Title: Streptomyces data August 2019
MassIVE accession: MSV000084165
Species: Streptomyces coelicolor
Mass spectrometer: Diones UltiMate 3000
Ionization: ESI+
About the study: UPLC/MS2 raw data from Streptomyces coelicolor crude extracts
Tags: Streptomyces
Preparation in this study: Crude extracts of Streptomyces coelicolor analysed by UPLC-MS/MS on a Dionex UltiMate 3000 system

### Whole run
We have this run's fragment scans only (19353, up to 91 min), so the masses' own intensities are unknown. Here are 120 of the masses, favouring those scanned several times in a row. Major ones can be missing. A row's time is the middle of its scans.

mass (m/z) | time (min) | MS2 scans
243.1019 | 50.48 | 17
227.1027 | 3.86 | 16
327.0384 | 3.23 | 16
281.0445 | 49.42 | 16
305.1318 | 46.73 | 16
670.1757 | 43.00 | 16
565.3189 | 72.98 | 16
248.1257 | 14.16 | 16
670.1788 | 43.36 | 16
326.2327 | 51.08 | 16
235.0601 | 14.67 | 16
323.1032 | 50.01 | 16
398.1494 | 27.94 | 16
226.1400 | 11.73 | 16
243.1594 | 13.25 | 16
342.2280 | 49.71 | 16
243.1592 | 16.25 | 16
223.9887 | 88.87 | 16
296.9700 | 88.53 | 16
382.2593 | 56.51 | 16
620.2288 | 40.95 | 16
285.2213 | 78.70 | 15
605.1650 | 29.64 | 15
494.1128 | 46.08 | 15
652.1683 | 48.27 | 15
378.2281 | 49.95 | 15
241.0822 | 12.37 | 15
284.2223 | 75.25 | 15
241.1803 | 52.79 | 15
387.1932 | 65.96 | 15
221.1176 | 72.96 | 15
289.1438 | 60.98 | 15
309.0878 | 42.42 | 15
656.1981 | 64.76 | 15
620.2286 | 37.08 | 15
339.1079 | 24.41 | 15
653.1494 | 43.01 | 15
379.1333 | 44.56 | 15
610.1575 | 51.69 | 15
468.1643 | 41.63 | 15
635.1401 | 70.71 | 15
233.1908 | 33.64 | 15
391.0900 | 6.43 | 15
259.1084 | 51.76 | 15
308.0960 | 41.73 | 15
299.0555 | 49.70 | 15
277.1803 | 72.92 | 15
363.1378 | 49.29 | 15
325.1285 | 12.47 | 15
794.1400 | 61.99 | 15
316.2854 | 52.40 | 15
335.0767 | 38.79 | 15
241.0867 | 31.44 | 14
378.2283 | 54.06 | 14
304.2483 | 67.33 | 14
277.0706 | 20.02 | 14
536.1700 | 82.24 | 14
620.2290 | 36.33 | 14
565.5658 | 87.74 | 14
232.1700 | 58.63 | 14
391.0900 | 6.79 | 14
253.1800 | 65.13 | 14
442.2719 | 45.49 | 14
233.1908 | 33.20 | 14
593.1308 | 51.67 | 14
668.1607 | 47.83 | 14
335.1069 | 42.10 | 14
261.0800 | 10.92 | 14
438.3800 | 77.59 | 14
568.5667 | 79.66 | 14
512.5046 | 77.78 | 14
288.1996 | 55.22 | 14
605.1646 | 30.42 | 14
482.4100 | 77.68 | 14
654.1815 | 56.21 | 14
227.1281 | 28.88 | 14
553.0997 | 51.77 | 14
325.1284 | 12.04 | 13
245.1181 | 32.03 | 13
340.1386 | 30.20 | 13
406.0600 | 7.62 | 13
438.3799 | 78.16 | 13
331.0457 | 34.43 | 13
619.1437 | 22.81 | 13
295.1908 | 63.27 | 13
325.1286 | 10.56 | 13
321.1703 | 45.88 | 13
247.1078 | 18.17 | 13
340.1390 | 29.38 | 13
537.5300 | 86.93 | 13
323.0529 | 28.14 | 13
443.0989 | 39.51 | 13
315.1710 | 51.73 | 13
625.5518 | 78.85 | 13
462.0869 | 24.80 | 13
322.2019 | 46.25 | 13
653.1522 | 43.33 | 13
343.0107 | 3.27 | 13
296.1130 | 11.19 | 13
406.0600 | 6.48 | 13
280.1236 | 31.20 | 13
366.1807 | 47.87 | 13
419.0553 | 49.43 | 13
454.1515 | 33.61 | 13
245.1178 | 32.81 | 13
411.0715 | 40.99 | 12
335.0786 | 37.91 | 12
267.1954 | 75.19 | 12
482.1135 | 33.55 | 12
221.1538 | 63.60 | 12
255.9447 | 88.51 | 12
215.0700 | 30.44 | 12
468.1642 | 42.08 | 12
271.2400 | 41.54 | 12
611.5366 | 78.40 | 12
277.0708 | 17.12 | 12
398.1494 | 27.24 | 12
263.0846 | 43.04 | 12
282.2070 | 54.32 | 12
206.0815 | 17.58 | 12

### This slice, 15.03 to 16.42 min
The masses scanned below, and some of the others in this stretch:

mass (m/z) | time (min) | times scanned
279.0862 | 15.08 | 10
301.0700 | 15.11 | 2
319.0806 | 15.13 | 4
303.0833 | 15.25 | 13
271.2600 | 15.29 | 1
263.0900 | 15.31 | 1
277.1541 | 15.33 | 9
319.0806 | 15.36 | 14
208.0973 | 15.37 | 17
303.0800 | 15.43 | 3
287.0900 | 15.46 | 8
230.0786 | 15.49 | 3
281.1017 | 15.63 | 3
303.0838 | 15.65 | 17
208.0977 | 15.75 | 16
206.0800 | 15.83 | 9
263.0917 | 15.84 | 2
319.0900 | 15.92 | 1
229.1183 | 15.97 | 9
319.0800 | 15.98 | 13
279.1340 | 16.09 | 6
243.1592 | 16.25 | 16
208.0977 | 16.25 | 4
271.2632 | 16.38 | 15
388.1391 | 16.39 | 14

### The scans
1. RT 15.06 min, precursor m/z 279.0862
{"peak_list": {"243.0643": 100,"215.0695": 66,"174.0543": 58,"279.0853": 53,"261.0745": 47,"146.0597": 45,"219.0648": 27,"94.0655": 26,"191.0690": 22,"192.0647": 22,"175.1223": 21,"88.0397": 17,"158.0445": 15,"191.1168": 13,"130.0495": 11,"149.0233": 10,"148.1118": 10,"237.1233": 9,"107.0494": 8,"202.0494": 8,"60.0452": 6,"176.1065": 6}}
Tentative composition C14H15O6+.
Peaks: 279.0853 C14H15O6+ precursor; 261.0745 C14H13O5+ loss of H2O; 243.0643 C14H11O4+ loss of 2 H2O; 219.0648 C12H11O4+ loss of C2H4O2; 215.0695 C13H11O3+ loss of CH2O2 + H2O; 191.0690 C11H11O3+ loss of C3H4O3; 149.0233 C8H5O3+; 107.0494 C7H7O+

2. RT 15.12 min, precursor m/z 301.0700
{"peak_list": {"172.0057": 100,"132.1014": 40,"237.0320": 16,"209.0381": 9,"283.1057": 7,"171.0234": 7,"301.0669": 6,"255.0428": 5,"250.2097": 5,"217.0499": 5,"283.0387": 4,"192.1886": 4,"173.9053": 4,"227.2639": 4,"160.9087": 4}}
Tentative composition C16H13O6+. This scan alone may not settle the call. Much of the strong signal is not assigned to this ion.

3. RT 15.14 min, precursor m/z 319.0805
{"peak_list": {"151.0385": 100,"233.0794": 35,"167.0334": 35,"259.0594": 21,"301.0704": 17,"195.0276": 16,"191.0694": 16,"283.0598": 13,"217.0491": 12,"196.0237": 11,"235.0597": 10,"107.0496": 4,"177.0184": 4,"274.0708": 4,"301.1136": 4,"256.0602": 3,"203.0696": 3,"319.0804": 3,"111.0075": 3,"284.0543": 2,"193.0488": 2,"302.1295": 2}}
[M+H]+ of C16H14O7, probably SEK-4b, Cc1cc(O)cc2c1C(=O)CC(O)(Cc1cc(O)cc(=O)o1)O2.
Peaks: 319.0804 C16H15O7+ precursor; 301.0704 C16H13O6+ loss of H2O; 283.0598 C16H11O5+ loss of 2 H2O; 259.0594 C14H11O5+ loss of C2H4O2; 235.0597 C12H11O5+ loss of C4H4O2; 233.0794 C13H13O4+ loss of C3H2O3; 217.0491 C12H9O4+; 195.0276 C9H7O5+; 191.0694 C11H11O3+; 177.0184 C9H5O4+; 167.0334 C8H7O4+; 151.0385 C8H7O3+; 107.0496 C7H7O+
Ranked candidates for C16H14O7 [M+H]+: SEK-4b, Cc1cc(O)cc2c1C(=O)CC(O)(Cc1cc(O)cc(=O)o1)O2, p=78%; Cc1cc(O)cc2oc(CC(=O)CC(=O)CC(=O)O)cc(=O)c12, p=4%; none of these, p=18%

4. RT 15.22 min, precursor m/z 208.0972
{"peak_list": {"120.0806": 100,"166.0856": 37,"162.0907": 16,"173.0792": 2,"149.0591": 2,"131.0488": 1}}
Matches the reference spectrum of N-acetylphenylalanine. Formula C11H13NO3, ion [M+H]+, structure CC(=O)NC(Cc1ccccc1)C(=O)O. (Organic acids and derivatives > Carboxylic acids and derivatives).
Peaks: 166.0856 C9H12NO2+ loss of C2H2O; 162.0907 C10H12NO+ loss of CH2O2; 149.0591 C9H9O2+ (piece *C(Cc1ccccc1)C(=O)O); 131.0488 C9H7O+ loss of C2H7NO2; 120.0806 C8H10N+ phenylalanine immonium

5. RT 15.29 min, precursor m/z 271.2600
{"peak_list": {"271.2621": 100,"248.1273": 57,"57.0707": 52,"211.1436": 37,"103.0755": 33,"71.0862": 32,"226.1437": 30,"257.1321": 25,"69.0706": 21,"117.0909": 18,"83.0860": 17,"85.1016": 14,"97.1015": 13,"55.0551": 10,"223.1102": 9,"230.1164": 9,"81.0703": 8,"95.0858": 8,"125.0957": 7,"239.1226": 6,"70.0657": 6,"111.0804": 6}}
Small ions: 71.0862 C5H11+, 70.0657 C4H8N+, 69.0706 C5H9+, 57.0707 C4H9+.

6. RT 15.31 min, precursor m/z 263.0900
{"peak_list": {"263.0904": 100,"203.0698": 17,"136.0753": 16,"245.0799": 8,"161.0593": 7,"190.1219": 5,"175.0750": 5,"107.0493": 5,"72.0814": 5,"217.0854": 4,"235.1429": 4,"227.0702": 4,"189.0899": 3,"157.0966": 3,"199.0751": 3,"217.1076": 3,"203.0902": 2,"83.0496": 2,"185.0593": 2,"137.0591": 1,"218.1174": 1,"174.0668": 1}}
Tentative composition C14H15O5+.
Peaks: 263.0904 C14H15O5+ precursor; 245.0799 C14H13O4+ loss of H2O; 227.0702 C14H11O3+ loss of 2 H2O; 217.0854 C13H13O3+ loss of CH2O2; 203.0698 C12H11O3+ loss of C2H4O2; 199.0751 C13H11O2+ loss of CH2O2 + H2O; 189.0899 C12H13O2+ loss of C2H2O3; 185.0593 C12H9O2+ loss of C2H6O3; 175.0750 C11H11O2+ loss of C3H4O3; 161.0593 C10H9O2+; 137.0591 C8H9O2+; 107.0493 C7H7O+; 83.0496 C5H7O+

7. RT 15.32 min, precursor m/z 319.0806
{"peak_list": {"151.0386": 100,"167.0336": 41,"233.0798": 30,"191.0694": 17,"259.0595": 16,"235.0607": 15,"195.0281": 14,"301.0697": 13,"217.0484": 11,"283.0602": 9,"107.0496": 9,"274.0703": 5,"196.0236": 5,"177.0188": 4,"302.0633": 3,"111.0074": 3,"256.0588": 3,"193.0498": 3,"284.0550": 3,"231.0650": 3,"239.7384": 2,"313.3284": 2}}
[M+H]+ of C16H14O7, probably SEK-4b, Cc1cc(O)cc2c1C(=O)CC(O)(Cc1cc(O)cc(=O)o1)O2.
Peaks: 301.0697 C16H13O6+ loss of H2O; 283.0602 C16H11O5+ loss of 2 H2O; 259.0595 C14H11O5+ loss of C2H4O2; 235.0607 C12H11O5+ loss of C4H4O2; 233.0798 C13H13O4+ loss of C3H2O3; 217.0484 C12H9O4+; 195.0281 C9H7O5+; 191.0694 C11H11O3+; 177.0188 C9H5O4+; 167.0336 C8H7O4+; 151.0386 C8H7O3+; 107.0496 C7H7O+
Ranked candidates for C16H14O7 [M+H]+: SEK-4b, Cc1cc(O)cc2c1C(=O)CC(O)(Cc1cc(O)cc(=O)o1)O2, p=78%; Cc1cc(O)cc2oc(CC(=O)CC(=O)CC(=O)O)cc(=O)c12, p=4%; none of these, p=18%

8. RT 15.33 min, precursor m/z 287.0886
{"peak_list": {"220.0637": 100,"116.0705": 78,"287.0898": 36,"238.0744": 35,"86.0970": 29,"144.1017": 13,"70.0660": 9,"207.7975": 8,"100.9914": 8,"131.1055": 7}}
Small ions: 116.0705 C5H10NO2+, 86.0970 C5H12N+. Possible markers: 86.0970 (leucine or isoleucine immonium).

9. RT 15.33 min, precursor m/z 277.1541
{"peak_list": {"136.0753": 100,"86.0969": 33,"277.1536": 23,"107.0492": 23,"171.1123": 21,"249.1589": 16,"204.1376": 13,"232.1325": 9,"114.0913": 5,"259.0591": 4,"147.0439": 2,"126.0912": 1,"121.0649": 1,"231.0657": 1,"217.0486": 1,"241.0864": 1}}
C15H20N2O3, seen as [M+H]+. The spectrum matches Cyclo(Tyr-Leu), CC(C)CC1NC(=O)C(Cc2ccc(O)cc2)NC1=O (MSI level 2). Regioisomers cannot be ruled out by MS2. Belongs to Organic acids and derivatives / Carboxylic acids and derivatives.
Peaks: 277.1536 C15H21N2O3+ precursor; 249.1589 C14H21N2O2+ loss of CO; 232.1325 C14H18NO2+ loss of CH3NO; 171.1123 C8H15N2O2+; 136.0753 C8H10NO+; 107.0492 C7H7O+; 86.0969 C5H12N+

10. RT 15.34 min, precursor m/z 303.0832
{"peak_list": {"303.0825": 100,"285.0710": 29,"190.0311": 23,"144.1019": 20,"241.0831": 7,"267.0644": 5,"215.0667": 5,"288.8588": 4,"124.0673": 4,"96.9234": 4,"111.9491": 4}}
Tentative composition C14H16NaO6+. Another ion of the same compound would help confirm this.

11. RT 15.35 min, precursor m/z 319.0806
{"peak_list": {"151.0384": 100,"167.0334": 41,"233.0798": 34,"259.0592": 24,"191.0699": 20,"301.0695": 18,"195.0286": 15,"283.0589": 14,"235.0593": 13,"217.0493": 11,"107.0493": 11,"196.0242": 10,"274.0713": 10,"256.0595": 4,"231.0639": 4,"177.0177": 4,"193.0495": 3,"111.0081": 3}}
[M+H]+ of C16H14O7, probably SEK-4b, Cc1cc(O)cc2c1C(=O)CC(O)(Cc1cc(O)cc(=O)o1)O2.
Peaks: 301.0695 C16H13O6+ loss of H2O; 283.0589 C16H11O5+ loss of 2 H2O; 259.0592 C14H11O5+ loss of C2H4O2; 235.0593 C12H11O5+ loss of C4H4O2; 233.0798 C13H13O4+ loss of C3H2O3; 217.0493 C12H9O4+; 195.0286 C9H7O5+; 191.0699 C11H11O3+; 167.0334 C8H7O4+; 151.0384 C8H7O3+; 107.0493 C7H7O+
Ranked candidates for C16H14O7 [M+H]+: SEK-4b, Cc1cc(O)cc2c1C(=O)CC(O)(Cc1cc(O)cc(=O)o1)O2, p=79%; Cc1cc(O)cc2oc(CC(=O)CC(=O)CC(=O)O)cc(=O)c12, p=4%; none of these, p=17%

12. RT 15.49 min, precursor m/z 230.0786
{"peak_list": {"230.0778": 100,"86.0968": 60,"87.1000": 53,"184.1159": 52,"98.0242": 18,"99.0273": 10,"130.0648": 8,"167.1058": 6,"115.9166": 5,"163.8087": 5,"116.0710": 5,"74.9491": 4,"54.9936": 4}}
Tentative composition C11H13NNaO3+.

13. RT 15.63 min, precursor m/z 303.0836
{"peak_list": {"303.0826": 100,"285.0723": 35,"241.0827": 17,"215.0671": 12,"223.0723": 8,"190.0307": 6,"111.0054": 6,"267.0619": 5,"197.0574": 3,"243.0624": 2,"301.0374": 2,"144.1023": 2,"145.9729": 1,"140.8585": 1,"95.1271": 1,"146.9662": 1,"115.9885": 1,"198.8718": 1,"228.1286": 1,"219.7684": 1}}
Likely formula C14H16O6 ([M+Na]+, ion C14H16NaO6+).
Peaks: 303.0826 C14H16NaO6+ precursor; 285.0723 C14H14NaO5+ loss of H2O; 243.0624 C12H12NaO4+ loss of C2H4O2; 241.0827 C13H14NaO3+ loss of CH2O3; 223.0723 C13H12NaO2+ loss of CH4O4; 215.0671 C11H12NaO3+ loss of C3H4O3; 197.0574 C11H10NaO2+; 111.0054 C3H4NaO3+

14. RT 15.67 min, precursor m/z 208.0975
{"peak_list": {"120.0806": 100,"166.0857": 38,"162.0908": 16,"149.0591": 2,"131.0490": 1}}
[M+H]+, C11H13NO3, CC(=O)NC(Cc1ccccc1)C(=O)O, N-acetylphenylalanine [level 2]. (Organic acids and derivatives / Carboxylic acids and derivatives).
Peaks: 166.0857 C9H12NO2+ loss of C2H2O; 162.0908 C10H12NO+ loss of CH2O2; 149.0591 C9H9O2+ (piece *C(Cc1ccccc1)C(=O)O); 131.0490 C9H7O+ loss of C2H7NO2; 120.0806 C8H10N+ phenylalanine immonium

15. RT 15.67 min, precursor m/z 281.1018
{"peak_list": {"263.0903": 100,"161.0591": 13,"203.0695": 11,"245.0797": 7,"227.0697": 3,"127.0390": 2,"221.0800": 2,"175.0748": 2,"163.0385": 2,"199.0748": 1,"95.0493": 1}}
Tentative composition C14H17O6+.
Peaks: 263.0903 C14H15O5+ loss of H2O; 245.0797 C14H13O4+ loss of 2 H2O; 203.0695 C12H11O3+ loss of C2H6O3; 161.0591 C10H9O2+

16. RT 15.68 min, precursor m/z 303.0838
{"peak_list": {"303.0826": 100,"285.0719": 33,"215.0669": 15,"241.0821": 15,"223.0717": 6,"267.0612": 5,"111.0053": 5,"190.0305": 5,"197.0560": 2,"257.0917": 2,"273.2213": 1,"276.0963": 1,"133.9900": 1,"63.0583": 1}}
Likely formula C14H16O6 ([M+Na]+, ion C14H16NaO6+).
Peaks: 303.0826 C14H16NaO6+ precursor; 285.0719 C14H14NaO5+ loss of H2O; 241.0821 C13H14NaO3+ loss of CH2O3; 223.0717 C13H12NaO2+ loss of CH4O4; 215.0669 C11H12NaO3+ loss of C3H4O3; 197.0560 C11H10NaO2+; 111.0053 C3H4NaO3+

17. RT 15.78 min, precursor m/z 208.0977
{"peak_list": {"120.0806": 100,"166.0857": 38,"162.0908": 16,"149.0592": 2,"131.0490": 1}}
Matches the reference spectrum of N-acetylphenylalanine. Formula C11H13NO3, ion [M+H]+, structure CC(=O)NC(Cc1ccccc1)C(=O)O. (Organic acids and derivatives / Carboxylic acids and derivatives).
Peaks: 166.0857 C9H12NO2+ loss of C2H2O; 162.0908 C10H12NO+ loss of CH2O2; 149.0592 C9H9O2+ (piece *C(Cc1ccccc1)C(=O)O); 131.0490 C9H7O+ loss of C2H7NO2; 120.0806 C8H10N+ phenylalanine immonium

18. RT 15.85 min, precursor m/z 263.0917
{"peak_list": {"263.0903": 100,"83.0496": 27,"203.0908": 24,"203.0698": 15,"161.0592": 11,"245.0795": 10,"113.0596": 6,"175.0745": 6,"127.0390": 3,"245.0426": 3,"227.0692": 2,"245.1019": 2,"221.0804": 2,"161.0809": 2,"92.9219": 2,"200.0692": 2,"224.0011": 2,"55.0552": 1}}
Likely formula C14H14O5 ([M+H]+, ion C14H15O5+).
Peaks: 263.0903 C14H15O5+ precursor; 245.0795 C14H13O4+ loss of H2O; 227.0692 C14H11O3+ loss of 2 H2O; 221.0804 C12H13O4+ loss of C2H2O; 203.0698 C12H11O3+ loss of C2H4O2; 175.0745 C11H11O2+ loss of C3H4O3; 161.0592 C10H9O2+; 127.0390 C6H7O3+; 113.0596 C6H9O2+; 83.0496 C5H7O+

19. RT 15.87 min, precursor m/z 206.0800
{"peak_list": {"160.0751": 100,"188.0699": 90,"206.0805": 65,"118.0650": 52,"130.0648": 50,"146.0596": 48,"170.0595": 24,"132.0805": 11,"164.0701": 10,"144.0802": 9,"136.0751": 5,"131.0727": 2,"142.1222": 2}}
Putatively Indolelactic acid (C11H11NO3, [M+H]+): O=C(O)C(O)Cc1c[nH]c2ccccc12. (Organoheterocyclic compounds / Indoles and derivatives).
Peaks: 206.0805 C11H12NO3+ precursor; 188.0699 C11H10NO2+ loss of H2O; 170.0595 C11H8NO+ loss of 2 H2O; 160.0751 C10H10NO+ loss of CH2O2; 146.0596 C9H8NO+ loss of C2H4O2; 144.0802 C10H10N+ loss of CH2O3; 132.0805 C9H10N+ (piece *Cc1c[nH]c2ccccc12); 130.0648 C9H8N+ indolylmethyl (quinolinium); 118.0650 C8H8N+ (piece *c1c[nH]c2ccccc12)

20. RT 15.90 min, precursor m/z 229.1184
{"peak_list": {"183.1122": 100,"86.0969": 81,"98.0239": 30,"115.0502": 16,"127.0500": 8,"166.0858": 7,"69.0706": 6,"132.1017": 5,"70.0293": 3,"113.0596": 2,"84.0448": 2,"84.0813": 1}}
Likely formula C10H16N2O4 ([M+H]+, ion C10H17N2O4+). Class: Carboxylic acids and derivatives.
Peaks: 183.1122 C9H15N2O2+ loss of CH2O2; 166.0858 C9H12NO2+ loss of CH5NO2; 132.1017 C6H14NO2+ loss of C4H3NO2; 127.0500 C5H7N2O2+; 115.0502 C4H7N2O2+; 98.0239 C4H4NO2+; 86.0969 C5H12N+; 69.0706 C5H9+
Ranked candidates for C10H16N2O4 [M+H]+: CC(C)CC(NC(=O)C=CC(N)=O)C(=O)O (in silico), p=16%; CCC(C)C(NC(=O)C=CC(N)=O)C(=O)O (in silico), p=5%; none of these, p=79%

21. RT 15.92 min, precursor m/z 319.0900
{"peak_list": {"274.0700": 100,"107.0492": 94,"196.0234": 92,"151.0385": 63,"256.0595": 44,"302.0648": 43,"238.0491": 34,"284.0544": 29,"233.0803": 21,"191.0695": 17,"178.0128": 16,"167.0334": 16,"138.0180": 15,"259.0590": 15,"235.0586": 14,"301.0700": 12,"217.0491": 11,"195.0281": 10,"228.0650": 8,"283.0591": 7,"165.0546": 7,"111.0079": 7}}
Likely formula C15H14N2O6 ([M+H]+, ion C15H15N2O6+).
Peaks: 302.0648 C15H12NO6+ loss of NH3; 284.0544 C15H10NO5+ loss of H2O + NH3; 274.0700 C14H12NO5+ loss of CH3NO; 259.0590 C14H11O5+ loss of CH4N2O; 256.0595 C14H10NO4+ loss of CH5NO2; 238.0491 C14H8NO3+; 235.0586 C12H11O5+ loss of C3H4N2O; 233.0803 C13H13O4+ loss of C2H2N2O2; 228.0650 C13H10NO3+ loss of C2H5NO3; 217.0491 C12H9O4+; 196.0234 C8H6NO5+; 195.0281 C9H7O5+; 191.0695 C11H11O3+; 167.0334 C8H7O4+; 165.0546 C9H9O3+; 151.0385 C8H7O3+; 138.0180 C6H4NO3+; 111.0079 C5H3O3+; 107.0492 C7H7O+

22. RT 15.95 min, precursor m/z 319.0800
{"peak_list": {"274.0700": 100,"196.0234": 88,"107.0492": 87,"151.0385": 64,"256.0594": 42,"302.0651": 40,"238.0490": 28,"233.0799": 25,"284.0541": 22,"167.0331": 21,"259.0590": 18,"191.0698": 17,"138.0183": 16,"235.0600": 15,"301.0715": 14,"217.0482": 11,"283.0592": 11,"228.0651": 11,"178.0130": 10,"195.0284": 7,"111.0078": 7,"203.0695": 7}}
The ion is C16H15O7+. This scan alone may not settle the call.

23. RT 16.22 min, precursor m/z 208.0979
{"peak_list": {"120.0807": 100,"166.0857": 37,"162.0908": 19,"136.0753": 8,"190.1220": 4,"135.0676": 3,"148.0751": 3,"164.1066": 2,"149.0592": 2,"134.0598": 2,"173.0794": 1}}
Likely N-acetylphenylalanine, CC(=O)NC(Cc1ccccc1)C(=O)O or a close isomer (C11H13NO3, [M+H]+). Class: Carboxylic acids and derivatives.
Peaks: 166.0857 C9H12NO2+ loss of C2H2O; 162.0908 C10H12NO+ loss of CH2O2; 136.0753 C8H10NO+ loss of C3H4O2; 120.0807 C8H10N+ loss of C3H4O3
Ranked candidates for C11H13NO3 [M+H]+: N-acetylphenylalanine, CC(=O)NC(Cc1ccccc1)C(=O)O, p=46%; none of these, p=54%

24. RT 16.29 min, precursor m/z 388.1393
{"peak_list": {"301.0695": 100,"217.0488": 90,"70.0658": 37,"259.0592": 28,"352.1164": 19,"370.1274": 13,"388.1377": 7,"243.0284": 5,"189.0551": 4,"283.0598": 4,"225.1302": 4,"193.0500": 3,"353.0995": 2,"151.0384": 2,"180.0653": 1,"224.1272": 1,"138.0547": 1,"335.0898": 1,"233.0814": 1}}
Likely formula C20H21NO7 ([M+H]+, ion C20H22NO7+).
Peaks: 388.1377 C20H22NO7+ precursor; 370.1274 C20H20NO6+ loss of H2O; 352.1164 C20H18NO5+ loss of 2 H2O; 301.0695 C16H13O6+ loss of C4H9NO; 259.0592 C14H11O5+; 243.0284 C13H7O5+; 217.0488 C12H9O4+; 70.0658 C4H8N+

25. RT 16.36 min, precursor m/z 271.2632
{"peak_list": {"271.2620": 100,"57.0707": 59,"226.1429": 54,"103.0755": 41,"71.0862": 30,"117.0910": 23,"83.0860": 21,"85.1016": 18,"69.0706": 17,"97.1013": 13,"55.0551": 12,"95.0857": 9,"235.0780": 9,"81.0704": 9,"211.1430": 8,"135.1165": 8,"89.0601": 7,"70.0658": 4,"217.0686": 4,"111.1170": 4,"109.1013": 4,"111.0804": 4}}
Likely formula C17H34O2 ([M+H]+, ion C17H35O2+). Class: Fatty Acyls.
Peaks: 271.2620 C17H35O2+ precursor; 135.1165 C10H15+; 117.0910 C6H13O2+; 111.1170 C8H15+; 111.0804 C7H11O+; 109.1013 C8H13+; 103.0755 C5H11O2+; 97.1013 C7H13+; 95.0857 C7H11+; 85.1016 C6H13+; 83.0860 C6H11+; 81.0704 C6H9+; 71.0862 C5H11+; 69.0706 C5H9+; 57.0707 C4H9+; 55.0551 C4H7+
Ranked candidates for C17H34O2 [M+H]+: Methyl hexadecanoate, CCCCCCCCCCCCCCCC(=O)OC, p=10%; none of these, p=90%

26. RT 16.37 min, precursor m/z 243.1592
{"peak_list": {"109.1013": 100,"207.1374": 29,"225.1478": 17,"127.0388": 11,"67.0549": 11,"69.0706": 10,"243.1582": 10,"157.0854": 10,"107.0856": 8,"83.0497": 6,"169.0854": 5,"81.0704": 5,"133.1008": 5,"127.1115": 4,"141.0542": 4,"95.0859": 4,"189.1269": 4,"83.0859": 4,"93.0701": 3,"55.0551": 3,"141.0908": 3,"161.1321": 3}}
Likely formula C13H22O4 ([M+H]+, ion C13H23O4+).
Peaks: 243.1582 C13H23O4+ precursor; 225.1478 C13H21O3+ loss of H2O; 207.1374 C13H19O2+ loss of 2 H2O; 169.0854 C9H13O3+ loss of C4H10O; 157.0854 C8H13O3+ loss of C5H10O; 141.0542 C7H9O3+; 133.1008 C10H13+; 127.1115 C8H15O+; 127.0388 C6H7O3+; 109.1013 C8H13+; 107.0856 C8H11+; 95.0859 C7H11+; 83.0497 C5H7O+; 81.0704 C6H9+; 69.0706 C5H9+; 67.0549 C5H7+

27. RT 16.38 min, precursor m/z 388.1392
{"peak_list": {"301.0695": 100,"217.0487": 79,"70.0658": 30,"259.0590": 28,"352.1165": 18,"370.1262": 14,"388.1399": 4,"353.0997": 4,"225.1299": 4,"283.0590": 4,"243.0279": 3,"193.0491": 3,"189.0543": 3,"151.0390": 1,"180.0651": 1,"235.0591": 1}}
Likely formula C20H21NO7 ([M+H]+, ion C20H22NO7+).
Peaks: 388.1399 C20H22NO7+ precursor; 370.1262 C20H20NO6+ loss of H2O; 352.1165 C20H18NO5+ loss of 2 H2O; 301.0695 C16H13O6+ loss of C4H9NO; 259.0590 C14H11O5+; 217.0487 C12H9O4+; 70.0658 C4H8N+

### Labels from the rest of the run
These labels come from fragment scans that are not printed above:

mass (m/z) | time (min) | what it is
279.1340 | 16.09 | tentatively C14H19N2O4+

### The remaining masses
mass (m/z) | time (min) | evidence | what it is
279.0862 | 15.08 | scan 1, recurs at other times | tentatively C14H15O6+ (perhaps background, or a peak's tail)
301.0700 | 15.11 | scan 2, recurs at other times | tentatively C16H13O6+ (the spectrum may be mixed) (perhaps background, or a peak's tail)
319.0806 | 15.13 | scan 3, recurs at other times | likely SEK-4b, C16H14O7 [M+H]+ (perhaps background, or a peak's tail)
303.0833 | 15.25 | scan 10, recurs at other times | tentatively C14H16NaO6+ (perhaps background, or a peak's tail)
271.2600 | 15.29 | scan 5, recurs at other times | no label (perhaps background, or a peak's tail)
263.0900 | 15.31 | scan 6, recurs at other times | tentatively C14H15O5+ (perhaps background, or a peak's tail)
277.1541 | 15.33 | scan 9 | putatively Cyclo(Tyr-Leu) or an isomer, C15H20N2O3 [M+H]+
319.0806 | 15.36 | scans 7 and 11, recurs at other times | likely SEK-4b, C16H14O7 [M+H]+ (perhaps background, or a peak's tail)
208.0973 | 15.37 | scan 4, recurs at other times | putatively N-acetylphenylalanine, C11H13NO3 [M+H]+ (perhaps background, or a peak's tail)
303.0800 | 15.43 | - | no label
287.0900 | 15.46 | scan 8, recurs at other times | no label (perhaps background, or a peak's tail)
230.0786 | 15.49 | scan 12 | tentatively C11H13NNaO3+
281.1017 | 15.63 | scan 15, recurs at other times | tentatively C14H17O6+ (perhaps background, or a peak's tail)
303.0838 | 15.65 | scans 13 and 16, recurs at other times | probably C14H16O6 [M+Na]+ (perhaps background, or a peak's tail)
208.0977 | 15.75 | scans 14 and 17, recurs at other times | putatively N-acetylphenylalanine, C11H13NO3 [M+H]+ (perhaps background, or a peak's tail)
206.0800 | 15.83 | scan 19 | putatively Indolelactic acid, C11H11NO3 [M+H]+
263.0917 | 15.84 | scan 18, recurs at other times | probably C14H14O5 [M+H]+ (perhaps background, or a peak's tail)
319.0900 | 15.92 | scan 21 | probably C15H14N2O6 [M+H]+
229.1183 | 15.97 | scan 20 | probably C10H16N2O4 [M+H]+
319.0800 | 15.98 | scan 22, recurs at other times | probably C16H15O7+ (perhaps background, or a peak's tail)
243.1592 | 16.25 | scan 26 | probably C13H22O4 [M+H]+
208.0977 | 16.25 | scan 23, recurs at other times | likely N-acetylphenylalanine or an isomer, C11H13NO3 [M+H]+ (perhaps background, or a peak's tail)
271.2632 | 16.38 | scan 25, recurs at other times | probably C17H34O2 [M+H]+ (perhaps background, or a peak's tail)
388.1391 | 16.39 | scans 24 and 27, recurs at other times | probably C20H21NO7 [M+H]+ (perhaps background, or a peak's tail)